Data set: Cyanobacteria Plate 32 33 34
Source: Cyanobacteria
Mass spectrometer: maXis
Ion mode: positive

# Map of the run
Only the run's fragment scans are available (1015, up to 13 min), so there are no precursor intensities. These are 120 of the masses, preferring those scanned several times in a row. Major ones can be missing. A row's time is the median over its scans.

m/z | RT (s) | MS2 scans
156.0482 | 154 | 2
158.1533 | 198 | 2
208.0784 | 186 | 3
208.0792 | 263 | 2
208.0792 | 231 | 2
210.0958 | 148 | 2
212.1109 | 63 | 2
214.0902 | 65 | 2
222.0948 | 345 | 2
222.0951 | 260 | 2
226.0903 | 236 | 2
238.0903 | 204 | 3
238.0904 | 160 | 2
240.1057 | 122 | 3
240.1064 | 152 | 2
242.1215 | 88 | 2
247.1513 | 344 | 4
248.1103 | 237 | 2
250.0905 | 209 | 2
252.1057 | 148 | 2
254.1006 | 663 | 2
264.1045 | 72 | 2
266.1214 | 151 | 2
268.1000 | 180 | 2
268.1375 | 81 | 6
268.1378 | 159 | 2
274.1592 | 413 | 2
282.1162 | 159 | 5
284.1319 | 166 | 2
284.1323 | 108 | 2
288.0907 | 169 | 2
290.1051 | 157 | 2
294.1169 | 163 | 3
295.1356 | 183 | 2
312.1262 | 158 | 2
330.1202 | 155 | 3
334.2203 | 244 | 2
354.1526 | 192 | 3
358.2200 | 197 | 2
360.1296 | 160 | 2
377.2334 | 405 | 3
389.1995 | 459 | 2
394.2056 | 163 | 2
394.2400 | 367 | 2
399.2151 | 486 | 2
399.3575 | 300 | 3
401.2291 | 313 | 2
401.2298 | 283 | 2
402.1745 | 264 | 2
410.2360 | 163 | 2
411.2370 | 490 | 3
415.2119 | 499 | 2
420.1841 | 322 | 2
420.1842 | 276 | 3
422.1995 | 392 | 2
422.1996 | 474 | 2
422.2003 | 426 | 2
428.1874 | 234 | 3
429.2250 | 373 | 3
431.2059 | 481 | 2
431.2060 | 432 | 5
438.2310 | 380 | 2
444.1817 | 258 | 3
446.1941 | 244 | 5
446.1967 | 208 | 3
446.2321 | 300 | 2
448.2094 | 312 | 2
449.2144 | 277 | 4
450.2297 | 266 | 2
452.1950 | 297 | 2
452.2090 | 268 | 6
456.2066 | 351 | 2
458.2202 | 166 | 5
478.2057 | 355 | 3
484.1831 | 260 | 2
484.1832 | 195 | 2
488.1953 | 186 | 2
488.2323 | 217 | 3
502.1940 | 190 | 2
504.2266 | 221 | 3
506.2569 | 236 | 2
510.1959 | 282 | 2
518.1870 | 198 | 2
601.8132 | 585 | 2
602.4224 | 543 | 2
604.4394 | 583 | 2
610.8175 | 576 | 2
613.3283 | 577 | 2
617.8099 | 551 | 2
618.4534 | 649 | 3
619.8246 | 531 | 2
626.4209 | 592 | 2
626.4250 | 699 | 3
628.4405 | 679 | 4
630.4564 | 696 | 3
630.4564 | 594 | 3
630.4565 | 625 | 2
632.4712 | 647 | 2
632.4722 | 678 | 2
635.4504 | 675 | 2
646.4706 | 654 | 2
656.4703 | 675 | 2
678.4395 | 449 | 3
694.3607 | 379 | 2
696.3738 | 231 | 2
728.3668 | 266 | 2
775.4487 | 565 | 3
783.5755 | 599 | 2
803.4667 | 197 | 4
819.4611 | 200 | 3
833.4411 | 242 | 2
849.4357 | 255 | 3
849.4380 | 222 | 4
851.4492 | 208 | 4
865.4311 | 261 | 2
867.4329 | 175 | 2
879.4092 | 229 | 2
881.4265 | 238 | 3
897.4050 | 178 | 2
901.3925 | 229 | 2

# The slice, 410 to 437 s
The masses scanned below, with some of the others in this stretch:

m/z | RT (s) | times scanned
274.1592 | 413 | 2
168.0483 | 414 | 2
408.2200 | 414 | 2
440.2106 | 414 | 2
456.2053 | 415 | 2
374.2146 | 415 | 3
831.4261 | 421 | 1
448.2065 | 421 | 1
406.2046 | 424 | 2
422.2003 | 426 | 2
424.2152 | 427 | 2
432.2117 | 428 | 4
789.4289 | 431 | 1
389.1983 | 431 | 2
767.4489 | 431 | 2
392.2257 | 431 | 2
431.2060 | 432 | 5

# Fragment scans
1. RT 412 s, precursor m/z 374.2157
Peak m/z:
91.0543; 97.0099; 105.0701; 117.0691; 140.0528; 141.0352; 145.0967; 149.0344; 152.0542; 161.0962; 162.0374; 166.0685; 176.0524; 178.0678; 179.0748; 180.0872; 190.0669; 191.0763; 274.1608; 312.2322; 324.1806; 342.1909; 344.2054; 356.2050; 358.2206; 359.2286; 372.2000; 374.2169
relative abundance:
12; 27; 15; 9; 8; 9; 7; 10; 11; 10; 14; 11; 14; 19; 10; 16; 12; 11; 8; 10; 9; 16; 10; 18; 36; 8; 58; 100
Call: Mass differences fit H2O to 356.2050, CH2O to 344.2054. Low-mass fragments fit 145.0967 C6H13N2O2+, 117.0691 C9H9+, 105.0701 C8H9+, 91.0543 C7H7+. Often a marker: 91.0543 (benzyl or tropylium); isomers are possible.

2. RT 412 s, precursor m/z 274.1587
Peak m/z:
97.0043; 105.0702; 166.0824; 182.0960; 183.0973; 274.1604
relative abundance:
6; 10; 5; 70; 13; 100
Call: Likely formula C20H19N ([M+H]+, ion C20H20N+). Confidence 0.97. Likely class: Benzene and substituted derivatives.
Annotated peaks:
m/z 105.0702 C8H9+
m/z 182.0960 C13H12N+ (loss of C7H8)
m/z 274.1604 precursor

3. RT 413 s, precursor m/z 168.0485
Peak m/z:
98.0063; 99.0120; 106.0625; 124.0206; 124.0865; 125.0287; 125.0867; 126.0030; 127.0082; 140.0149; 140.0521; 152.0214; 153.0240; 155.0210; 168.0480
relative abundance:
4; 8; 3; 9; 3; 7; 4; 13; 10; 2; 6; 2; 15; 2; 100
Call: Likely formula C8H9NOS ([M+H]+, ion C8H10NOS+). Confidence 0.77. Likely class: Azoles.
Annotated peaks:
m/z 98.0063 C4H4NS+ (loss of C4H6O)
m/z 124.0206 C6H6NS+ (loss of C2H4O)
m/z 125.0287 C6H7NS+•
m/z 127.0082 C5H5NOS+•
m/z 153.0240 C7H7NOS+•
Possible structures for C8H9NOS [M+H]+ (probability):
2-(2-methylcyclopropyl)-1,3-thiazole-5-carbaldehyde, CC1CC1c1ncc(C=O)s1, p=0.18
2-(2-methylcyclopropyl)-1,3-thiazole-4-carbaldehyde, CC1CC1c1nc(C=O)cs1, p=0.04
2-(cyclopropylmethyl)-1,3-thiazole-5-carbaldehyde, O=Cc1cnc(CC2CC2)s1, p=0.03
not listed, p=0.75

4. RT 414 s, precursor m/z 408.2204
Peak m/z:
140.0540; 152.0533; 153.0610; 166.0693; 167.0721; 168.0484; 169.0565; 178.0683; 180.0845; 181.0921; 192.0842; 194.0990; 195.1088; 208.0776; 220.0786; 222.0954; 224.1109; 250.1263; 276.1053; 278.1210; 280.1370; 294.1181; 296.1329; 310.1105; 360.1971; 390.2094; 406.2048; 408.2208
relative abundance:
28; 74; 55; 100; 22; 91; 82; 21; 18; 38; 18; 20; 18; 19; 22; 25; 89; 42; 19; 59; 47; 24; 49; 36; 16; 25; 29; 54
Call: Mass differences fit H2O to 390.2094. Formula candidates: C22H34NO4S+ 0.70. Top candidate: [M+H]+ of C22H33NO4S. Under C22H34NO4S+: fragment formulas: 390.2094 C22H32NO3S+, 360.1971 C21H30NO2S+, 310.1105 C15H20NO4S+, 296.1329 C15H22NO3S+, 280.1370 C15H22NO2S+, 278.1210 C15H20NO2S+, 276.1053 C15H18NO2S+, 250.1263 C14H20NOS+, 222.0954 C12H16NOS+, 220.0786 C12H14NOS+, 194.0990 C11H16NS+, 192.0842 C11H14NS+.

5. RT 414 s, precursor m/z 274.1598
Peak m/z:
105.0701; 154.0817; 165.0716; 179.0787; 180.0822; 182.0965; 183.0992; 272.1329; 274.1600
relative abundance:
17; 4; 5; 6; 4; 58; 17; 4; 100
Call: Likely formula C20H19N ([M+H]+, ion C20H20N+). Confidence 0.92. Likely class: Benzene and substituted derivatives. This scan alone may not settle the call.
Annotated peaks:
m/z 105.0701 C8H9+
m/z 182.0965 C13H12N+ (loss of C7H8)
m/z 274.1600 precursor

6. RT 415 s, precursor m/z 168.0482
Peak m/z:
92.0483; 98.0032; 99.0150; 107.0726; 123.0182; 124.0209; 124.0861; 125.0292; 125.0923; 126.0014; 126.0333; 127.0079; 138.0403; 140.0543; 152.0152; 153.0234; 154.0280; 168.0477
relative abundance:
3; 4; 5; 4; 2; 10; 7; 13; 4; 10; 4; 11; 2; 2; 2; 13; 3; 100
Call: Mass differences fit C3H6 to 126.0014. Formula candidates: C8H10NOS+ 0.81. Top candidate: [M+H]+ of C8H9NOS. Under C8H10NOS+: fragments: 126.0014 C5H4NOS+, 124.0209 C6H6NS+.

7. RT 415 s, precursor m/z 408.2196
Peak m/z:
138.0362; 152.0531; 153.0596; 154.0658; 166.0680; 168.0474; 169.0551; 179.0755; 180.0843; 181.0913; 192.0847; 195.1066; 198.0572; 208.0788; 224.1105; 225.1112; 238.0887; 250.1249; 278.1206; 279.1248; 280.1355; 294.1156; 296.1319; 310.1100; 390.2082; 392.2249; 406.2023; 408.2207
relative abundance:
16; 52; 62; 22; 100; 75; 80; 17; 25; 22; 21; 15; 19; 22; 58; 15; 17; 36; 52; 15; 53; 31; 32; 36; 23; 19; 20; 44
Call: Mass differences fit H2O to 390.2082. Formula candidates: C22H34NO4S+ 0.74. Top candidate: [M+H]+ of C22H33NO4S. Under C22H34NO4S+: fragments: 390.2082 C22H32NO3S+, 310.1100 C15H20NO4S+, 296.1319 C15H22NO3S+, 294.1156 C15H20NO3S+, 280.1355 C15H22NO2S+, 278.1206 C15H20NO2S+, 250.1249 C14H20NOS+, 238.0887 C12H16NO2S+, 198.0572 C9H12NO2S+, 192.0847 C11H14NS+.

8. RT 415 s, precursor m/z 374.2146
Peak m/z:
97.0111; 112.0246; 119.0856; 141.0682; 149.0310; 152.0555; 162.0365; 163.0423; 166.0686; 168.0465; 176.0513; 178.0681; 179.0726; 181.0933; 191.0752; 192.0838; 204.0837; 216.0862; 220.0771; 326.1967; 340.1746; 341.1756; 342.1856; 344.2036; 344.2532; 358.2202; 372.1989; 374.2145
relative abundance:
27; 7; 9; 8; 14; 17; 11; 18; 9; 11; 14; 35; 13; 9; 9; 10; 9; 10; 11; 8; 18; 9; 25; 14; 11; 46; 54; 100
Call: Mass differences fit CH2O to 344.2036. Low-mass fragments fit 119.0856 C9H11+.

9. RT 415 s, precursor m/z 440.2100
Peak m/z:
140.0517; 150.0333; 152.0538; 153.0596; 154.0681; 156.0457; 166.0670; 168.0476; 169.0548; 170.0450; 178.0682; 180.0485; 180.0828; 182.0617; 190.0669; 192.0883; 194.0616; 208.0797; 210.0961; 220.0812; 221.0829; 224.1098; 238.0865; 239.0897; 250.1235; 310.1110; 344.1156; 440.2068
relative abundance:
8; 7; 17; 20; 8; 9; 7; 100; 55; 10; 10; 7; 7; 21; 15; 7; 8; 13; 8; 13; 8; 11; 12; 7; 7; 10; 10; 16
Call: Formula candidates: C22H34NO6S+ 0.48.

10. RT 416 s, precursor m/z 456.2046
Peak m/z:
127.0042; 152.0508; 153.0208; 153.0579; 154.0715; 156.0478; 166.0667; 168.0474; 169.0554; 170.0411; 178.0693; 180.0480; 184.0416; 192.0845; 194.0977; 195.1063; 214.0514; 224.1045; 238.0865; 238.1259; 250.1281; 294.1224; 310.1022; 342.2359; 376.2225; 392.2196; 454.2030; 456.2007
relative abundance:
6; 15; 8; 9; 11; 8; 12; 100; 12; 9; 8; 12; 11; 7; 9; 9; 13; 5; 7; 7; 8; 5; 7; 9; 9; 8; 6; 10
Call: Formula candidates: C22H34NO7S+ 0.39.

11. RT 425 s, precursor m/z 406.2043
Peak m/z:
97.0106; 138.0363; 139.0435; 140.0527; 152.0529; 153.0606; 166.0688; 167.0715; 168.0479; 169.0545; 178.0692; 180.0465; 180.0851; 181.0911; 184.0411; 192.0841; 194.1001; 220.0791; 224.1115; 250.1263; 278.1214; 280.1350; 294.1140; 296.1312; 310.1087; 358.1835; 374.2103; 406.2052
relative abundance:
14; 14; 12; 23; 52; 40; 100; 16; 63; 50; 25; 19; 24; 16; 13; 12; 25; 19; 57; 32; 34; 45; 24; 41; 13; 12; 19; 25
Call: Likely formula C22H31NO4S ([M+H]+, ion C22H32NO4S+). Confidence 0.74.
Annotated peaks:
m/z 97.0106 C5H5S+
m/z 169.0545 C8H11NOS+•
m/z 180.0465 C9H10NOS+
m/z 181.0911 C10H15NS+•
m/z 192.0841 C11H14NS+
m/z 194.1001 C11H16NS+
m/z 220.0791 C12H14NOS+
m/z 250.1263 C14H20NOS+
m/z 278.1214 C15H20NO2S+
m/z 280.1350 C15H22NO2S+
m/z 294.1140 C15H20NO3S+
m/z 296.1312 C15H22NO3S+
m/z 310.1087 C15H20NO4S+ (loss of C7H12)
m/z 358.1835 C21H28NO2S+ (loss of CH4O2)
m/z 406.2052 precursor

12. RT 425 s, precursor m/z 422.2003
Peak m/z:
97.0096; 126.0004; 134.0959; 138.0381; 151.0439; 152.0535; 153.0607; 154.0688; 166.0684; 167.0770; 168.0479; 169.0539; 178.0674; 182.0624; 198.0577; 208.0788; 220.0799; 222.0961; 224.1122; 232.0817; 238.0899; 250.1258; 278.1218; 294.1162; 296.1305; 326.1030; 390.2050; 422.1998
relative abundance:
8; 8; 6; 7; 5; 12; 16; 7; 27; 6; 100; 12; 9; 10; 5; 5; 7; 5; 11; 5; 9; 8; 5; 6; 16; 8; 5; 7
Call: Formula candidates: C22H32NO5S+ 0.51. Under C22H32NO5S+: fragment formulas: 296.1305 C15H22NO3S+, 294.1162 C15H20NO3S+, 278.1218 C15H20NO2S+, 250.1258 C14H20NOS+, 238.0899 C12H16NO2S+, 222.0961 C12H16NOS+, 220.0799 C12H14NOS+, 198.0577 C9H12NO2S+, 182.0624 C9H12NOS+, 134.0959 C9H12N+, 126.0004 C5H4NOS+, 97.0096 C5H5S+.

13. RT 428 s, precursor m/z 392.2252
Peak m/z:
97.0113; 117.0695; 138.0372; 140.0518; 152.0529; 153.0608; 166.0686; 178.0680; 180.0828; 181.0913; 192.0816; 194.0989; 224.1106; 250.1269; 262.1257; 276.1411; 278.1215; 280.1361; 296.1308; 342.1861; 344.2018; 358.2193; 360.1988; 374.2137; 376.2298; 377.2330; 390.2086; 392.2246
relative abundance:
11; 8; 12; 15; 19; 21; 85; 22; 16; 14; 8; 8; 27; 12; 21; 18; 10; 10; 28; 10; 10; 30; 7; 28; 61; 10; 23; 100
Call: Best ion formula, uncertain: C22H34NO3S+. Confidence 0.77.
Annotated peaks:
m/z 97.0113 C5H5S+
m/z 117.0695 C9H9+
m/z 181.0913 C10H15NS+•
m/z 194.0989 C11H16NS+
m/z 250.1269 C14H20NOS+
m/z 262.1257 C15H20NOS+
m/z 276.1411 C16H22NOS+
m/z 278.1215 C15H20NO2S+
m/z 280.1361 C15H22NO2S+
m/z 296.1308 C15H22NO3S+ (loss of C7H12)
m/z 342.1861 C21H28NOS+
m/z 344.2018 C21H30NOS+ (loss of CH4O2)
m/z 360.1988 C21H30NO2S+ (loss of CH4O)
m/z 374.2137 C22H32NO2S+ (loss of H2O)
m/z 392.2246 precursor

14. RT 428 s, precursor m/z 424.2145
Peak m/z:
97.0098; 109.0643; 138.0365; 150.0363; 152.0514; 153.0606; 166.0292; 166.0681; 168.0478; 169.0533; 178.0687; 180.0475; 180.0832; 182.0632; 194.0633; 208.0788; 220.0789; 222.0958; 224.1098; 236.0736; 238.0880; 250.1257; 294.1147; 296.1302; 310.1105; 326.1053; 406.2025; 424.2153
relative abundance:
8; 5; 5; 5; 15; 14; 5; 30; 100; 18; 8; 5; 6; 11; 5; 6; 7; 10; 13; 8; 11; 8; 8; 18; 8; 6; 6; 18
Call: Best ion formula, uncertain: C22H34NO5S+. This ion alone may not settle the call. Confidence 0.61.
Annotated peaks:
m/z 97.0098 C5H5S+
m/z 109.0643 C7H9O+
m/z 150.0363 C8H8NS+
m/z 180.0475 C9H10NOS+
m/z 182.0632 C9H12NOS+
m/z 194.0633 C10H12NOS+
m/z 220.0789 C12H14NOS+
m/z 222.0958 C12H16NOS+
m/z 236.0736 C12H14NO2S+
m/z 238.0880 C12H16NO2S+
m/z 250.1257 C14H20NOS+
m/z 294.1147 C15H20NO3S+
m/z 296.1302 C15H22NO3S+
m/z 310.1105 C15H20NO4S+
m/z 326.1053 C15H20NO5S+ (loss of C7H14)
m/z 406.2025 C22H32NO4S+ (loss of H2O)
m/z 424.2153 precursor

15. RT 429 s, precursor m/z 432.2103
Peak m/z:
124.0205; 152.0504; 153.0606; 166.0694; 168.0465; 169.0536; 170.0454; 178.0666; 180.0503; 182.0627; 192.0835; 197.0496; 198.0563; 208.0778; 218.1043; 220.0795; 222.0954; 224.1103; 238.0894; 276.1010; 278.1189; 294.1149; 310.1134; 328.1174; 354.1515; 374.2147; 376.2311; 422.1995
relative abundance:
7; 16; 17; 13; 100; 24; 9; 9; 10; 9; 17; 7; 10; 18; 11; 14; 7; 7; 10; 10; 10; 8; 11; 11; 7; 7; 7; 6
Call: Unknown.

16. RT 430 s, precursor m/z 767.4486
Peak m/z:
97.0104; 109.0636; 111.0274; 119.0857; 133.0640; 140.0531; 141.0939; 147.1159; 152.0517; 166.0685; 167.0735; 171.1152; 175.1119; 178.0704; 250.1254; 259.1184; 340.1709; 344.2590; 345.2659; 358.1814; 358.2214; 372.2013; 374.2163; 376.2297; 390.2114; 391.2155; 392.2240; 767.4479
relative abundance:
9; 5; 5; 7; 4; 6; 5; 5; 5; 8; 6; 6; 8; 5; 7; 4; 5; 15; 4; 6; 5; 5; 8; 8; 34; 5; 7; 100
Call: Low-mass fragments fit 119.0857 C9H11+.

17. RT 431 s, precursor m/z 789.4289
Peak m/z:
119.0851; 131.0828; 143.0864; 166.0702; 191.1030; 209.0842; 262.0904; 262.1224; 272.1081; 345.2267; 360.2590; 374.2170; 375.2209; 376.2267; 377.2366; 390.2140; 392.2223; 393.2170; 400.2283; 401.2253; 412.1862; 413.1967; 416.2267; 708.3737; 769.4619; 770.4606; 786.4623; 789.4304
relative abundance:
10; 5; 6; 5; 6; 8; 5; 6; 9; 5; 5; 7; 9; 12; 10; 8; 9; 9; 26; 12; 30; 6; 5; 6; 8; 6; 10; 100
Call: Low-mass fragments fit 143.0864 C11H11+, 119.0851 C9H11+.

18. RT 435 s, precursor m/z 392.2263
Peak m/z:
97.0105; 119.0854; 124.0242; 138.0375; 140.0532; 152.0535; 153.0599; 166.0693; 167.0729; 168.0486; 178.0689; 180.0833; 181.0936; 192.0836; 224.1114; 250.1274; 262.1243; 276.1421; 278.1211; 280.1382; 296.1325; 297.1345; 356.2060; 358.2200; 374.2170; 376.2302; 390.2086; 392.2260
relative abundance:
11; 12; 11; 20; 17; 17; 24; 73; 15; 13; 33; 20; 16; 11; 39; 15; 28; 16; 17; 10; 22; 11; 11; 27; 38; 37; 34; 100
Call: Best ion formula, uncertain: C22H34NO3S+. Confidence 0.77.
Annotated peaks:
m/z 97.0105 C5H5S+
m/z 119.0854 C9H11+
m/z 192.0836 C11H14NS+
m/z 250.1274 C14H20NOS+
m/z 262.1243 C15H20NOS+
m/z 276.1421 C16H22NOS+
m/z 278.1211 C15H20NO2S+
m/z 280.1382 C15H22NO2S+
m/z 296.1325 C15H22NO3S+ (loss of C7H12)
m/z 356.2060 C22H30NOS+ (loss of 2 H2O)
m/z 374.2170 C22H32NO2S+ (loss of H2O)
m/z 392.2260 precursor

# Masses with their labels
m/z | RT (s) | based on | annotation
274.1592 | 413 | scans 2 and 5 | probably C20H19N [M+H]+
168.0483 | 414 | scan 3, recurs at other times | probably C8H9NOS [M+H]+ (perhaps background, or a peak's tail)
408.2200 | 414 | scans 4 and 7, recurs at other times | unassigned (perhaps background, or a peak's tail)
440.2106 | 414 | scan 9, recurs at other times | unassigned (perhaps background, or a peak's tail)
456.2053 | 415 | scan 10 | unassigned
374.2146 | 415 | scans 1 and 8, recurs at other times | unassigned (perhaps background, or a peak's tail)
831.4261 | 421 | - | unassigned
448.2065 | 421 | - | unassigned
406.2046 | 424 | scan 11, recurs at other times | probably C22H31NO4S [M+H]+ (perhaps background, or a peak's tail)
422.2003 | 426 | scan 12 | unassigned
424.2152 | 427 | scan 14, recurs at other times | tentatively C22H34NO5S+ (perhaps background, or a peak's tail)
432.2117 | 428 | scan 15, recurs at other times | unassigned (perhaps background, or a peak's tail)
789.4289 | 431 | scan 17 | unassigned
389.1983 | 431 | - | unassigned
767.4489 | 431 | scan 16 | unassigned
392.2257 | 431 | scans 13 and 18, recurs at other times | tentatively C22H34NO3S+ (perhaps background, or a peak's tail)
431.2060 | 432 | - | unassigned